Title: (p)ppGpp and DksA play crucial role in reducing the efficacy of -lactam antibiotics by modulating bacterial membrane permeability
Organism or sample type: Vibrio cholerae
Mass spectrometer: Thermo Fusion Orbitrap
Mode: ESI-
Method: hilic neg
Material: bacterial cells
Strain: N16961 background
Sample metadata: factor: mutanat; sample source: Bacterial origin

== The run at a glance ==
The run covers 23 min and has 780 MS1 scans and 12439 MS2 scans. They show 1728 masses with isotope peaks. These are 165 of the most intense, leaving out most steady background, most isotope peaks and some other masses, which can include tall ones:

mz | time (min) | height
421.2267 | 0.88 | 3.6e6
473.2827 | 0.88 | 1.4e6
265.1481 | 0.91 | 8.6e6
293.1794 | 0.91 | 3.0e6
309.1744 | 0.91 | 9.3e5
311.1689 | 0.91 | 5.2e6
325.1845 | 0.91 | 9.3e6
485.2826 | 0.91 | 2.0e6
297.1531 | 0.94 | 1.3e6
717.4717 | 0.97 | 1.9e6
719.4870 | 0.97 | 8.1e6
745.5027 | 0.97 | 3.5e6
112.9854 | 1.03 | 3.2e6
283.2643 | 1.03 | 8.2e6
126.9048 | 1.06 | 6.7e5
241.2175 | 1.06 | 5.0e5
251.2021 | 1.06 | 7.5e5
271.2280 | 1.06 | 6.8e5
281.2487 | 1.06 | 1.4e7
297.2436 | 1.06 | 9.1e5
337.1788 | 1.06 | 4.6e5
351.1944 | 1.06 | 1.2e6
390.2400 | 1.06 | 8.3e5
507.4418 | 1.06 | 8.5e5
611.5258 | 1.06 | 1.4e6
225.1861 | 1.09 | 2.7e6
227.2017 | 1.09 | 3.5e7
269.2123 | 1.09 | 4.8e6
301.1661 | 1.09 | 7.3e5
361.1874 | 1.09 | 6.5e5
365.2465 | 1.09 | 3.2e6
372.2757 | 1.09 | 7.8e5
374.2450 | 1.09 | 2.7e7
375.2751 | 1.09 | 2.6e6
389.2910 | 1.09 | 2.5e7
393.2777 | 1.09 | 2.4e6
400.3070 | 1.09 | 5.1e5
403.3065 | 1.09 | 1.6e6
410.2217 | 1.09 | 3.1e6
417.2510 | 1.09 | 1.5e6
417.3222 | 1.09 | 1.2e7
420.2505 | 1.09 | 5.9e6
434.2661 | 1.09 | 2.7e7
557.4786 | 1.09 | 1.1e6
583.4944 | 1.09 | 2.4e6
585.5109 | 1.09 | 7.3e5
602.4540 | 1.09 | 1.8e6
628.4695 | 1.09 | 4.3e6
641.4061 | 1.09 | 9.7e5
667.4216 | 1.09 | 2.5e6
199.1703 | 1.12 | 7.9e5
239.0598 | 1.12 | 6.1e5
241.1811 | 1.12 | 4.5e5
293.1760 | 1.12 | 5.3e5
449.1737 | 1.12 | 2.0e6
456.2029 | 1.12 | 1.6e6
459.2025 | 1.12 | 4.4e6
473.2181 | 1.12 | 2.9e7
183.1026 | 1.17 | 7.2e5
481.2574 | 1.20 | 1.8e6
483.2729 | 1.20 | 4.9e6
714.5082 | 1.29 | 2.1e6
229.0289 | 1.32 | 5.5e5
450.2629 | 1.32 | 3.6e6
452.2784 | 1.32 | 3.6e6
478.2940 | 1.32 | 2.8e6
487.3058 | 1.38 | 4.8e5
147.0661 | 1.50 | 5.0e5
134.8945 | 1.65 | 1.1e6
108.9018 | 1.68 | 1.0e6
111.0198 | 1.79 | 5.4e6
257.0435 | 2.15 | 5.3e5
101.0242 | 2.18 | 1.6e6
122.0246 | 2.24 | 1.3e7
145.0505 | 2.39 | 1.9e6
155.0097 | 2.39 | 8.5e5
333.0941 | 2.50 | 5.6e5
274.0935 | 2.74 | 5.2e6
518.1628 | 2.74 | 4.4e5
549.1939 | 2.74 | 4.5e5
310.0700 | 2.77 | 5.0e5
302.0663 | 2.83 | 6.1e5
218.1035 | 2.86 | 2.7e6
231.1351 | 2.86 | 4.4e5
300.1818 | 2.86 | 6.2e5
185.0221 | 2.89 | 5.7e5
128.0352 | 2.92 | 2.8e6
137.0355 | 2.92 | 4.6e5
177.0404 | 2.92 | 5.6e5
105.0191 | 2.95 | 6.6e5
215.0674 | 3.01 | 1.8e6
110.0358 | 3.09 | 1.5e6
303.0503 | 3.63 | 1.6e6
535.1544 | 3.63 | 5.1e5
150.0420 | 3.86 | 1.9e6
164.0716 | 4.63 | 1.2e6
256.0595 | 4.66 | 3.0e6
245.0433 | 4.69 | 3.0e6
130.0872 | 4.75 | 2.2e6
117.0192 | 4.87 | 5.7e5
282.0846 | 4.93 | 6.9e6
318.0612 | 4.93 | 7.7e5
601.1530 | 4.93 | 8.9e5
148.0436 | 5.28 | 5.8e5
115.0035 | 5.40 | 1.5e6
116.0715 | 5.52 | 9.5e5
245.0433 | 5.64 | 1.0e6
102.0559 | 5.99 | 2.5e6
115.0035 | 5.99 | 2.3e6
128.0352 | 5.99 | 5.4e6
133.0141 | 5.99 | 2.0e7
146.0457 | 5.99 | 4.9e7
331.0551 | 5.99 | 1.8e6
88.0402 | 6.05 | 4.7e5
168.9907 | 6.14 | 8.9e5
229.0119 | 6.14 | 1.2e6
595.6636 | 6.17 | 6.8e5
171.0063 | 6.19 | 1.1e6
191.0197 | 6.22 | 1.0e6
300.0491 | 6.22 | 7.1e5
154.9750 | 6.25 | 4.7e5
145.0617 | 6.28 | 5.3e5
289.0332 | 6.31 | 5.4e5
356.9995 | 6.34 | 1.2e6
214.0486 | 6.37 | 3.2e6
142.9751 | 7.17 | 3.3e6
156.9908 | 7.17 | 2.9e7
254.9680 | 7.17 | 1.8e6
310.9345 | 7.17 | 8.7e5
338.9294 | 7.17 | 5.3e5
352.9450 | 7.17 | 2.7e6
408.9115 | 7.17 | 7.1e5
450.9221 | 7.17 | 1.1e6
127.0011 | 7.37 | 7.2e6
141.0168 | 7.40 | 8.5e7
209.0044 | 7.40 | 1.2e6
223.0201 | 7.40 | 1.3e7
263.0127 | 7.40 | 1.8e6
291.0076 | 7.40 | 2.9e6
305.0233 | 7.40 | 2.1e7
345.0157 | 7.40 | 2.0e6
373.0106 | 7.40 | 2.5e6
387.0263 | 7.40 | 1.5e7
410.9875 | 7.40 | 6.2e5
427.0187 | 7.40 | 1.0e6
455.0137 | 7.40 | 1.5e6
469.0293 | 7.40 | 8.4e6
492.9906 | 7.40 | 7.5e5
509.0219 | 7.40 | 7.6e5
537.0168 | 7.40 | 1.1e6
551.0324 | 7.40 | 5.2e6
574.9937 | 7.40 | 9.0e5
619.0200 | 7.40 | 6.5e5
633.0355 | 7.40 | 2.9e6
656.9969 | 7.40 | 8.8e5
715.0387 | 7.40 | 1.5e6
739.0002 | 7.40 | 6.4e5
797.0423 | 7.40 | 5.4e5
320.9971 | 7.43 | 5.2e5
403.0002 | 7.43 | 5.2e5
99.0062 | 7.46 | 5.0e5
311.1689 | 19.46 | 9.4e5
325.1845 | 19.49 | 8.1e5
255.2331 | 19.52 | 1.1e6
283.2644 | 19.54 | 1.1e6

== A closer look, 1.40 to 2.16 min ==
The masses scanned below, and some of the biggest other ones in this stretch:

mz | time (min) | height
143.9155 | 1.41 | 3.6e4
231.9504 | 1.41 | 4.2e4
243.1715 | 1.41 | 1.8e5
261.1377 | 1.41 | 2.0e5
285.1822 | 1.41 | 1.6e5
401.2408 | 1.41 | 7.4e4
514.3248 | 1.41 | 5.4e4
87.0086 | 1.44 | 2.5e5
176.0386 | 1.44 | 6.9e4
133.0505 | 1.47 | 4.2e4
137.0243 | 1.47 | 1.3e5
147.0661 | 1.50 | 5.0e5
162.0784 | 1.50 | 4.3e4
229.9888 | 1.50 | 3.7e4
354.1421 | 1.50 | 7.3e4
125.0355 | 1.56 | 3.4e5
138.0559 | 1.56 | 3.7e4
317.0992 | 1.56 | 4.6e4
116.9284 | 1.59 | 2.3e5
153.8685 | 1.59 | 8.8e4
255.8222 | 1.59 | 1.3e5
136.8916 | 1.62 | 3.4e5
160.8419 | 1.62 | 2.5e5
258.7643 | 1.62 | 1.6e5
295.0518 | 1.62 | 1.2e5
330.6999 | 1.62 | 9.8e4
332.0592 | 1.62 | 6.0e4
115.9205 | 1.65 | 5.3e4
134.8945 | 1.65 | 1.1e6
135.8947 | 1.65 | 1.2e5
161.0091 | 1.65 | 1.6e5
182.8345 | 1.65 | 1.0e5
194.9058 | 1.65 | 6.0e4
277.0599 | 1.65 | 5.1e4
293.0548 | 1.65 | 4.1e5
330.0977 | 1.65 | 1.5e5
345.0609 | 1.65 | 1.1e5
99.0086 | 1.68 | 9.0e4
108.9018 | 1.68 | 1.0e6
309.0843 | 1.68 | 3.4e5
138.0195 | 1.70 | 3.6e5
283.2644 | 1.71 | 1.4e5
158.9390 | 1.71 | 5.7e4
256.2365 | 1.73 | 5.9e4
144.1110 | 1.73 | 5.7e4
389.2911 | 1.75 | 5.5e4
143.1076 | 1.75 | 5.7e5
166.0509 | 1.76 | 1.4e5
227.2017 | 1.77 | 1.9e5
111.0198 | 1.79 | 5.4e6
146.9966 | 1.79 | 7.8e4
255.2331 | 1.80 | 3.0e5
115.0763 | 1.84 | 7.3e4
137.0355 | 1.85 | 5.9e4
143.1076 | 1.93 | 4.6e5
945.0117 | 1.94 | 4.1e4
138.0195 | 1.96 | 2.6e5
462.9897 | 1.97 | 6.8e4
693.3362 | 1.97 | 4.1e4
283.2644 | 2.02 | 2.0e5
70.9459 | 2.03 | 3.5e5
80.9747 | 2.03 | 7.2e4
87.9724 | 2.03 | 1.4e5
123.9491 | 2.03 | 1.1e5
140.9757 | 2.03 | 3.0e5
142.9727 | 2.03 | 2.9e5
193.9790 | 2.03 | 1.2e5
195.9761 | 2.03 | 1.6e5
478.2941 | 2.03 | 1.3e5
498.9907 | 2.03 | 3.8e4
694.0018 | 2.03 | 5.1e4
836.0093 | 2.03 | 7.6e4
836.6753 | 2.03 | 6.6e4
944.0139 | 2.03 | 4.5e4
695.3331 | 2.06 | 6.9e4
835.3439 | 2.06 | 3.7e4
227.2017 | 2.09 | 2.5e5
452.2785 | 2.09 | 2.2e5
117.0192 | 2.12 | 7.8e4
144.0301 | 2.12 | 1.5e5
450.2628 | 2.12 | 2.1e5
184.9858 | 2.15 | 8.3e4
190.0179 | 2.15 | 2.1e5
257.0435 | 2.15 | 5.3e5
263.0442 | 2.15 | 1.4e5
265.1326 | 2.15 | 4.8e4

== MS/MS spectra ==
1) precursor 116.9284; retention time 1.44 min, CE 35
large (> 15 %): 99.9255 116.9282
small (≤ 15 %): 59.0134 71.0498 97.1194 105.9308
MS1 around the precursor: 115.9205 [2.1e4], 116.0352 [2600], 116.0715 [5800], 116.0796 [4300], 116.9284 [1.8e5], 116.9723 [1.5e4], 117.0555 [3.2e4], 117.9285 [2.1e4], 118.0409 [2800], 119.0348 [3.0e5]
No confident match or formula.

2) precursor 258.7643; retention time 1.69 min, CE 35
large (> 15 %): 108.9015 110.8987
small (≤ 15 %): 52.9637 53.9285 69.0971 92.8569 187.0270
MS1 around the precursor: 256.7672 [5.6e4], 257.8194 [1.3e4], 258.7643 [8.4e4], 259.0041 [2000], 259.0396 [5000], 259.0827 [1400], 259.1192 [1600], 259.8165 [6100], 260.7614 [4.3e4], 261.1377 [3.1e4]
Reads as inorganic or metal-containing ion.

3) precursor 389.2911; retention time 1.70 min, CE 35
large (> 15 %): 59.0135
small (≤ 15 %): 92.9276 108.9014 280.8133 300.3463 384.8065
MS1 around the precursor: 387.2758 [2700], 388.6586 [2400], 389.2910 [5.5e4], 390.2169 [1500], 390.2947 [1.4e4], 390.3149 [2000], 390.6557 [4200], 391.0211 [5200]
Best ion formula, uncertain: C21H41O6-.
Peak assignments: m/z 59.0135 C2H3O2-

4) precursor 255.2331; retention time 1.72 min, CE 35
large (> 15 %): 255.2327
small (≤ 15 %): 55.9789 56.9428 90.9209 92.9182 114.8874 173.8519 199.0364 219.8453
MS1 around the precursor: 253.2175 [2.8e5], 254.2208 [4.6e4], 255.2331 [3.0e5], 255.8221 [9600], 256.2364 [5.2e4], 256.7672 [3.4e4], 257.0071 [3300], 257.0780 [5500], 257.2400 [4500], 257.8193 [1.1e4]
Best ion formula, uncertain: C16H31O2-.

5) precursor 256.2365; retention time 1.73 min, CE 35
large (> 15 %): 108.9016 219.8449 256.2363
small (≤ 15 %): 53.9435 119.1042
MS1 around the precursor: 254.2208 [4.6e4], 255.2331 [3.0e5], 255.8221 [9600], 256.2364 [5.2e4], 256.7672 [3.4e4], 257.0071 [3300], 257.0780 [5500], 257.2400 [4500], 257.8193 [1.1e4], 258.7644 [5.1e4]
Best ion formula, uncertain: C16H31O2-. The selected precursor is its M+1 isotope peak.

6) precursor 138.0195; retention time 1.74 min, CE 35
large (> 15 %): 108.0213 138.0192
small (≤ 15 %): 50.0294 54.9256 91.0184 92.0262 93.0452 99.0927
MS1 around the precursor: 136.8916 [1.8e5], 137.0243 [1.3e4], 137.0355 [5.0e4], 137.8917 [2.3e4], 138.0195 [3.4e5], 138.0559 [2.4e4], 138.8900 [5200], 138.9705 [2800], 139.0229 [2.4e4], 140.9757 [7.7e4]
C6H4NO3-; most likely C6H5NO3 as [M-H]-. No structure assigned.

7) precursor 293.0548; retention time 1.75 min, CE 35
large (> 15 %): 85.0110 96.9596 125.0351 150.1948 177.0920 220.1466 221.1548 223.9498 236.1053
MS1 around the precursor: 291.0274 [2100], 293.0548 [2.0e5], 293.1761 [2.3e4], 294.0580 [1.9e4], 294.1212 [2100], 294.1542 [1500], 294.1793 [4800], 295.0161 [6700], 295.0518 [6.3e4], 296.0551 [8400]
Best ion formula, uncertain: C10H14ClN2O6-. This scan alone may not settle the call. Much of the strong signal is not assigned to this ion.

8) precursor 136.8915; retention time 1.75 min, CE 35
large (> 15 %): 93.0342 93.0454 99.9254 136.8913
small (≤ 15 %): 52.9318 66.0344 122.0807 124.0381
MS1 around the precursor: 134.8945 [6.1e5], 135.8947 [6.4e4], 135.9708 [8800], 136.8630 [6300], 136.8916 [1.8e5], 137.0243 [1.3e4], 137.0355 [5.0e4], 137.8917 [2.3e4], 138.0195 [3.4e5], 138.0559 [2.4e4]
No annotation.

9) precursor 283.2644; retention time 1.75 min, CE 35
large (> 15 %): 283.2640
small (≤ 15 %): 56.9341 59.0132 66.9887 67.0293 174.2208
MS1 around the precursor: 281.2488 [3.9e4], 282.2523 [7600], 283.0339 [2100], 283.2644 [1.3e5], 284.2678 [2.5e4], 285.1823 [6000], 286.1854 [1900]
C18H35O2-; most likely C18H36O2 as [M-H]-. No structure assigned.

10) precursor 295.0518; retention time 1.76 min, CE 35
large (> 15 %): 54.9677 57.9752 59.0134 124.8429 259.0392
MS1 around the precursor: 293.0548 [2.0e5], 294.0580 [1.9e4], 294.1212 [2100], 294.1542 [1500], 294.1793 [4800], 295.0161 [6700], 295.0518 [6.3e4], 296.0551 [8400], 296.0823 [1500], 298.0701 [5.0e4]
Reads as inorganic or metal-containing ion.

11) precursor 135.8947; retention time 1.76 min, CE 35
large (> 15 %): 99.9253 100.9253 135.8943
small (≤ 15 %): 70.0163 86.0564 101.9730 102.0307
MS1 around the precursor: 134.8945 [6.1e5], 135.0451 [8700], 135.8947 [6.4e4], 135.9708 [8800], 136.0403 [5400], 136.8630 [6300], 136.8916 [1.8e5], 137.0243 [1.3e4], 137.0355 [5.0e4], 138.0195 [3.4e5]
Reads as inorganic or metal-containing ion.

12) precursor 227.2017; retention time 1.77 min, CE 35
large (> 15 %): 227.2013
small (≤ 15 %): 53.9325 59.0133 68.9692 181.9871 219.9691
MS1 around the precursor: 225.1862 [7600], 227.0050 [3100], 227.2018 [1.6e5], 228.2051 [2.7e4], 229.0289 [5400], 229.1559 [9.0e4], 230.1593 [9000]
C14H27O2-; most likely C14H28O2 as [M-H]-. No structure assigned.

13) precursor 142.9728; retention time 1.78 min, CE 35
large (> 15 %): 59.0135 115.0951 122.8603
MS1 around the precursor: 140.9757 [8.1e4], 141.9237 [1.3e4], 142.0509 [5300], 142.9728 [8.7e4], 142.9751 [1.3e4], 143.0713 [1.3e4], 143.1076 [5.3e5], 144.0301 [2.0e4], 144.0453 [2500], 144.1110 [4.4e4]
Reads as inorganic or metal-containing ion. This scan alone may not settle the call. The spectrum may be mixed.

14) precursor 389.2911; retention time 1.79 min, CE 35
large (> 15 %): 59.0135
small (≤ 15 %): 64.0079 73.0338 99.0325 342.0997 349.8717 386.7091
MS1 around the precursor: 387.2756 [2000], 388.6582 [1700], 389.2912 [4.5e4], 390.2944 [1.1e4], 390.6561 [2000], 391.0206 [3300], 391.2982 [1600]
Best ion formula, uncertain: C21H41O6-.
Peak assignments: m/z 59.0135 C2H3O2-

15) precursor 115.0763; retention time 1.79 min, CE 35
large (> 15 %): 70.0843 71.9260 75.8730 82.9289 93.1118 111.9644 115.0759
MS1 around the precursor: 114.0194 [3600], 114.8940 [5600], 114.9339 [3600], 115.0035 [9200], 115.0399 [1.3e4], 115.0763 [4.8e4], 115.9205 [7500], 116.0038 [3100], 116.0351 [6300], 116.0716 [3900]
Best ion formula, uncertain: C6H11O2-. This scan alone may not settle the call. Much of the strong signal is not assigned to this ion.

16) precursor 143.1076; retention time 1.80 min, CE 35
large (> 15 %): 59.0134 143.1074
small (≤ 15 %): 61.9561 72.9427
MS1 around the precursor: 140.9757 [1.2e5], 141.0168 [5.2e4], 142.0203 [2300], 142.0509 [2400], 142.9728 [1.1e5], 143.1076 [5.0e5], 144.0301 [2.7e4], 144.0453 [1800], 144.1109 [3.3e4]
C8H15O2-; most likely C8H16O2 as [M-H]-. No structure assigned.

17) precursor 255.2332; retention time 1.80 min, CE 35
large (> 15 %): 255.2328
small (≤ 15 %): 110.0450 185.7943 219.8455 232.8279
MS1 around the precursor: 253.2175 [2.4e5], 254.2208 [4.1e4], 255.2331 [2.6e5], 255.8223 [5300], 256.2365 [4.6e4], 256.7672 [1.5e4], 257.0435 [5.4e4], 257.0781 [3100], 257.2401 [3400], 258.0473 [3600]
Best ion formula, uncertain: C16H31O2-. This scan alone may not settle the call.

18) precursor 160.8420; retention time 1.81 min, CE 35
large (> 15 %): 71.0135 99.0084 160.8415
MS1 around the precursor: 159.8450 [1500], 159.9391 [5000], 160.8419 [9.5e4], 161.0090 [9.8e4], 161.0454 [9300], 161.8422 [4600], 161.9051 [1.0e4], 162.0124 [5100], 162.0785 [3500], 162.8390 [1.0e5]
No confident match or formula. The spectrum may be mixed.

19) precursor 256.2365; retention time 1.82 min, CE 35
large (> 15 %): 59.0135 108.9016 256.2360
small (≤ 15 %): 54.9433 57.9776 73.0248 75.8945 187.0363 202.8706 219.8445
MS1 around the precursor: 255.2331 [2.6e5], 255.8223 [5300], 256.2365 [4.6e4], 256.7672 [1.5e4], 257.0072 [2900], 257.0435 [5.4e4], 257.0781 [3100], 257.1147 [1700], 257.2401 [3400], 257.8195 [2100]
Best ion formula, uncertain: C16H31O2-. The selected precursor is its M+1 isotope peak.

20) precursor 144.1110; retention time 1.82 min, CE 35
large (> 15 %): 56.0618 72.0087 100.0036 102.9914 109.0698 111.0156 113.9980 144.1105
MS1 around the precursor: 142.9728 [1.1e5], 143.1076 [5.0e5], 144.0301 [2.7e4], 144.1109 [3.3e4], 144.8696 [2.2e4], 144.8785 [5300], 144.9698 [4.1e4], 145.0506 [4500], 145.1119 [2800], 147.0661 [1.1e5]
Best ion formula, uncertain: C8H15O2-. The selected precursor is its M+1 isotope peak.

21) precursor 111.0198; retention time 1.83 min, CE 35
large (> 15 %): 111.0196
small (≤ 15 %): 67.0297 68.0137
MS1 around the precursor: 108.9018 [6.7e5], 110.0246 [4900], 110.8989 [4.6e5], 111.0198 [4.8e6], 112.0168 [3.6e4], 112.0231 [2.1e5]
Composition C4H3N2O2-; not identified further. This scan alone may not settle the call.
Peak assignments: m/z 67.0297 C3H3N2- (CO2 lost); m/z 68.0137 C3H2NO- (HNCO lost); m/z 111.0196 C4H3N2O2- (precursor)

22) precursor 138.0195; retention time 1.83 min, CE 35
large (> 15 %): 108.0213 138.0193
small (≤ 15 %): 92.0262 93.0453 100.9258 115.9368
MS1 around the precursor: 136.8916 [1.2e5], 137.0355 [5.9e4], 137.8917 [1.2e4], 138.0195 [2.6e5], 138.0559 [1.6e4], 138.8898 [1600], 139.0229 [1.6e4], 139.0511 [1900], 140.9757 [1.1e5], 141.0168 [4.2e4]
[M-H]- of C6H5NO3; best candidate, uncertain: 4-Nitrophenol, O=[N+]([O-])c1ccc(O)cc1.

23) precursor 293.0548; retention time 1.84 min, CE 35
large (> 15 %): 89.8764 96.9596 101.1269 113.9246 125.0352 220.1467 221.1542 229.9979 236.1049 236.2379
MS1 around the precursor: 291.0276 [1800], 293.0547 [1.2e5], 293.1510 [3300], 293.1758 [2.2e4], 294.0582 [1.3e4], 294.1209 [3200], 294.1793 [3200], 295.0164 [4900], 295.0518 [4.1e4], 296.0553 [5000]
Composition C10H14ClN2O6-; not identified further. This scan alone may not settle the call. Much of the strong signal is not assigned to this ion.

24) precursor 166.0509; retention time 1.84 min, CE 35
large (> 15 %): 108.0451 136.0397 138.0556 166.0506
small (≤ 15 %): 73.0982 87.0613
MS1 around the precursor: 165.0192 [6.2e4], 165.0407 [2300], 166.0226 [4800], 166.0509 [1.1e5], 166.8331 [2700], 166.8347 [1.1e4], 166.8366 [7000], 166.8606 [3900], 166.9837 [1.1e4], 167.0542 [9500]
[M-H]- of C8H9NO3; best candidate, uncertain: Pyridoxal, Cc1ncc(CO)c(C=O)c1O. Class: Pyridines and derivatives.
Peak assignments: m/z 108.0451 C6H6NO- (C2H2O2 lost); m/z 136.0397 C7H6NO2- (CH2O lost); m/z 138.0556 C7H8NO2- (CO lost); m/z 166.0506 C8H8NO3- (precursor)
Chance of each structure for C8H9NO3 [M-H]-: 0.67 Pyridoxal, Cc1ncc(CO)c(C=O)c1O; 0.07 6-methyl-1,3-dihydrofuro[3,4-c]pyridine-3,7-diol, Cc1ncc2c(c1O)COC2O; 0.04 3-hydroxy-5-(hydroxymethyl)-4-methylpyridine-2-carbaldehyde, Cc1c(CO)cnc(C=O)c1O; 0.22 not listed

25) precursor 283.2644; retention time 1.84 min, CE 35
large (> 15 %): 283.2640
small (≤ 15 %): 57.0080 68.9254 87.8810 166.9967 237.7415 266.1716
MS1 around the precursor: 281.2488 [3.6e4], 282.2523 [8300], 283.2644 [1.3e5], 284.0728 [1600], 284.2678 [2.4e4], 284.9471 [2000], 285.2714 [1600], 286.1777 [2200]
Best ion formula, uncertain: C18H35O2-.

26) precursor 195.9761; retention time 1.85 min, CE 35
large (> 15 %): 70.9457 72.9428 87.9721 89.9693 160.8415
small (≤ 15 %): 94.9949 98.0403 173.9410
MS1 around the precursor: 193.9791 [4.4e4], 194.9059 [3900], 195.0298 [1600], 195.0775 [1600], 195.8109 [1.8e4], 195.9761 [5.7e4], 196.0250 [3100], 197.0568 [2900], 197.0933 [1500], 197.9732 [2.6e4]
Reads as inorganic or metal-containing ion.

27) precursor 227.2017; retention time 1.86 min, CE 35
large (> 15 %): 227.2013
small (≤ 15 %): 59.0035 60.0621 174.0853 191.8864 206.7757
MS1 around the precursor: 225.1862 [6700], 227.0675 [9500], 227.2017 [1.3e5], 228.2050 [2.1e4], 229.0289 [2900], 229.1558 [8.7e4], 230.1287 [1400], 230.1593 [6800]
Best ion formula, uncertain: C14H27O2-.

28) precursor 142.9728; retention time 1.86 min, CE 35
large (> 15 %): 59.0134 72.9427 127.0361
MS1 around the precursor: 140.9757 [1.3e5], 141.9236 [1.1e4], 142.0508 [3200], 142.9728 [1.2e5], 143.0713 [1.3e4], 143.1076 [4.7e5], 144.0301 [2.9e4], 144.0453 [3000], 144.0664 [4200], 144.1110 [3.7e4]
Reads as inorganic or metal-containing ion. This scan alone may not settle the call. The spectrum may be mixed.

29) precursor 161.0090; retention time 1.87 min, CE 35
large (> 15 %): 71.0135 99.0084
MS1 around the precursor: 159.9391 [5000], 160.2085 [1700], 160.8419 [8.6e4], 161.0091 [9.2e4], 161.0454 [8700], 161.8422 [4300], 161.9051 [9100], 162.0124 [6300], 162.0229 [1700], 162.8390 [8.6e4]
C5H5O6-; most likely C5H6O6 as [M-H]-. No structure assigned. The spectrum may be mixed.
Peak assignments: m/z 71.0135 C3H3O2- (C2H2O4 lost); m/z 99.0084 C4H3O3- (CH2O3 lost)
Chance of each structure for C5H6O6 [M-H]-: 0.22 2-Hydroxy-4-oxopentanedioic acid, O=C(O)C(=O)CC(O)C(=O)O; 0.08 2-formyl-3-hydroxybutanedioic acid, O=CC(C(=O)O)C(O)C(=O)O; 0.70 not listed

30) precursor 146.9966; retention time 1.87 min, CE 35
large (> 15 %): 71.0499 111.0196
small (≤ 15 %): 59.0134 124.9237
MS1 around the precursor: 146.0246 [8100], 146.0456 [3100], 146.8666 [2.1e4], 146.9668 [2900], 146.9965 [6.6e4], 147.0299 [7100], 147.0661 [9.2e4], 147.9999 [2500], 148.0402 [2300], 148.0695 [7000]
C4H4ClN2O2-; most likely C4H5ClN2O2 as [M-H]-. No structure assigned. This scan alone may not settle the call. The spectrum may be mixed.
Peak assignments: m/z 59.0134 C2H3O2- (C2HClN2 lost); m/z 111.0196 C4H3N2O2- (HCl lost)

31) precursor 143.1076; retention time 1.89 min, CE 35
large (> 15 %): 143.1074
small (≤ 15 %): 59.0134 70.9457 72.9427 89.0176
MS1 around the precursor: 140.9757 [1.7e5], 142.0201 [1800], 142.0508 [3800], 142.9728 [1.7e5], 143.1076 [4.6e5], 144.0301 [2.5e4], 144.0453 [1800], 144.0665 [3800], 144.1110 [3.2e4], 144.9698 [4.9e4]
Best ion formula, uncertain: C8H15O2-.

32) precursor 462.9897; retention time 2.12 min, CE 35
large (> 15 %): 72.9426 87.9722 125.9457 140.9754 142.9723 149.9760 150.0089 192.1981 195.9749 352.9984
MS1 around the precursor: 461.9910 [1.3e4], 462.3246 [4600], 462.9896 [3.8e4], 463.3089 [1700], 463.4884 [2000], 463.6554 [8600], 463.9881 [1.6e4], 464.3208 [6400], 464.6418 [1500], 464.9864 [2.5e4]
Reads as inorganic or metal-containing ion.

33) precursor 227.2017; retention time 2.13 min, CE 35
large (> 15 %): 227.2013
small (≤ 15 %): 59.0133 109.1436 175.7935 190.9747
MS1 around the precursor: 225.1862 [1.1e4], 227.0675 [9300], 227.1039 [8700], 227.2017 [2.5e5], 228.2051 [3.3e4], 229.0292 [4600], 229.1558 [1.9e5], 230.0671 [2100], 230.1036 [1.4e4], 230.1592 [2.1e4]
Best ion formula, uncertain: C14H27O2-.

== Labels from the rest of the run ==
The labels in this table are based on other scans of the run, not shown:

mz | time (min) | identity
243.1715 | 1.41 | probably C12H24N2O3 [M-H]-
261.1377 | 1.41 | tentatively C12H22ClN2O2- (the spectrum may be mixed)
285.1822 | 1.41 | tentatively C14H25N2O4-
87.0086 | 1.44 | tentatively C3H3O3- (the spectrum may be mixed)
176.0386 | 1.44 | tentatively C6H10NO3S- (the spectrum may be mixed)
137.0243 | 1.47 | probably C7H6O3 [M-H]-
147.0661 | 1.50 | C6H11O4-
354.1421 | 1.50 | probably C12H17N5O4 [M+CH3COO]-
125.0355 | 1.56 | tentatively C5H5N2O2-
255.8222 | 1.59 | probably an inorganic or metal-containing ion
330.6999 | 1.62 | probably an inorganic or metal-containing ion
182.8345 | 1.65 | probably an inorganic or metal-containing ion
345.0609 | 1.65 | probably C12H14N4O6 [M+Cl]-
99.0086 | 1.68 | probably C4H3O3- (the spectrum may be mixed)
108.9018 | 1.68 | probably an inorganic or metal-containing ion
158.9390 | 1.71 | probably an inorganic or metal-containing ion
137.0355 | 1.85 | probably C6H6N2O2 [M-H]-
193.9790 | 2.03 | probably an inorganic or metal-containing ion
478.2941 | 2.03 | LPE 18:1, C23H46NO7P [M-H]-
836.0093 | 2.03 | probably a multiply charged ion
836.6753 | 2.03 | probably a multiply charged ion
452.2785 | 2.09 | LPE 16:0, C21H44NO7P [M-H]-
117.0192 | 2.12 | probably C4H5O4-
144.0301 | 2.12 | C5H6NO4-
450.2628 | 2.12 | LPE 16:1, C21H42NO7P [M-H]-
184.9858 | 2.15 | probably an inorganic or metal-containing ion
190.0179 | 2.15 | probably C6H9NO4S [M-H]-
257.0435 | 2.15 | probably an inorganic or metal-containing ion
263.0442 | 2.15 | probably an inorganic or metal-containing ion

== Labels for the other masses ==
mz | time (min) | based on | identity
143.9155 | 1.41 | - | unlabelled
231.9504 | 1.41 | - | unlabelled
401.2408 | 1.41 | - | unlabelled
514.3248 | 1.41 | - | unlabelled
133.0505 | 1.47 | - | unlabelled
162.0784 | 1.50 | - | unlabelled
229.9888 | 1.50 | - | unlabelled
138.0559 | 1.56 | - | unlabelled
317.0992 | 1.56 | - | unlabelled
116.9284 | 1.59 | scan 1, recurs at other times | unlabelled (perhaps background, or a peak's tail)
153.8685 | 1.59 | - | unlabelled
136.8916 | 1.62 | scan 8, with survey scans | probably an isotope peak of 134.8945
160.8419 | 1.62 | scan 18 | unlabelled
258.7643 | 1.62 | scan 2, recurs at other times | probably an inorganic or metal-containing ion (perhaps background, or a peak's tail)
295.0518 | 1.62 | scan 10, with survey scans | probably an isotope peak of 293.0548
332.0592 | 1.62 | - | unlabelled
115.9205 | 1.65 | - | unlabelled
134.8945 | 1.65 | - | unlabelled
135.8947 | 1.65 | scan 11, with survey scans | probably an isotope peak of 134.8945
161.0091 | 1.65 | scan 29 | probably C5H6O6 [M-H]- (the spectrum may be mixed)
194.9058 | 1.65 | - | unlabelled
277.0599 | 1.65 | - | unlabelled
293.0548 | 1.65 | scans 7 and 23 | tentatively C10H14ClN2O6- (the spectrum may be mixed)
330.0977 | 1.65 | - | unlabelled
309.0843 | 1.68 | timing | probably [M-H]- of the molecule that gives 345.0609 (C12H14N4O6)
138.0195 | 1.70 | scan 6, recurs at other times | probably C6H5NO3 [M-H]- (perhaps background, or a peak's tail)
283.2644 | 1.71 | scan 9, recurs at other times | probably C18H36O2 [M-H]- (perhaps background, or a peak's tail)
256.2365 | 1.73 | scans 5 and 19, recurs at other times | perhaps an isotope peak of C16H31O2- (perhaps background, or a peak's tail)
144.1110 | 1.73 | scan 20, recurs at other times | perhaps an isotope peak of C8H15O2- (perhaps background, or a peak's tail)
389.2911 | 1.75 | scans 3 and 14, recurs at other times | tentatively C21H41O6- (perhaps background, or a peak's tail)
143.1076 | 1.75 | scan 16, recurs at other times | probably C8H16O2 [M-H]- (perhaps background, or a peak's tail)
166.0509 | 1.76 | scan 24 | tentatively Pyridoxal, C8H9NO3 [M-H]-
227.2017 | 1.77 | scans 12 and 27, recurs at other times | probably C14H28O2 [M-H]- (perhaps background, or a peak's tail)
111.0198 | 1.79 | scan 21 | probably C4H3N2O2-
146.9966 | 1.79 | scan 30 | probably C4H5ClN2O2 [M-H]- (the spectrum may be mixed)
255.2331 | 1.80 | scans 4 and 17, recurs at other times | tentatively C16H31O2- (perhaps background, or a peak's tail)
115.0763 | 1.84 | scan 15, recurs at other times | tentatively C6H11O2- (the spectrum may be mixed) (perhaps background, or a peak's tail)
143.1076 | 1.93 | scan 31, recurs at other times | tentatively C8H15O2- (perhaps background, or a peak's tail)
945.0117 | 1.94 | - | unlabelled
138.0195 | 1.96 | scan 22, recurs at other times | tentatively 4-Nitrophenol, C6H5NO3 [M-H]-, usually a lab contaminant (perhaps background, or a peak's tail)
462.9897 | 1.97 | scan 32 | probably an inorganic or metal-containing ion
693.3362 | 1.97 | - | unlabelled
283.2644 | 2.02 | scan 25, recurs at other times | tentatively C18H35O2- (perhaps background, or a peak's tail)
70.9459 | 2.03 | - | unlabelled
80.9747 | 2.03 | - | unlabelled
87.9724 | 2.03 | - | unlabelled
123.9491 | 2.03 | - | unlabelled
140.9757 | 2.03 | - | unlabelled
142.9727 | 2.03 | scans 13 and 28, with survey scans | probably an isotope peak of 140.9757
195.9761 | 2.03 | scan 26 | probably an inorganic or metal-containing ion
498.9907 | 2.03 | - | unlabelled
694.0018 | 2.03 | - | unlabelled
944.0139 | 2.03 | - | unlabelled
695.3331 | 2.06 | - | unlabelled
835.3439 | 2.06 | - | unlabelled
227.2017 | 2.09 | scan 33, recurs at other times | tentatively C14H27O2- (perhaps background, or a peak's tail)
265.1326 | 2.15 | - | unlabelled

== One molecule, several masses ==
- At 1.65 min, 2 masses probably come from one molecule, C12H14N4O6: 345.0609 [M+Cl]- and 309.0843 [M-H]-.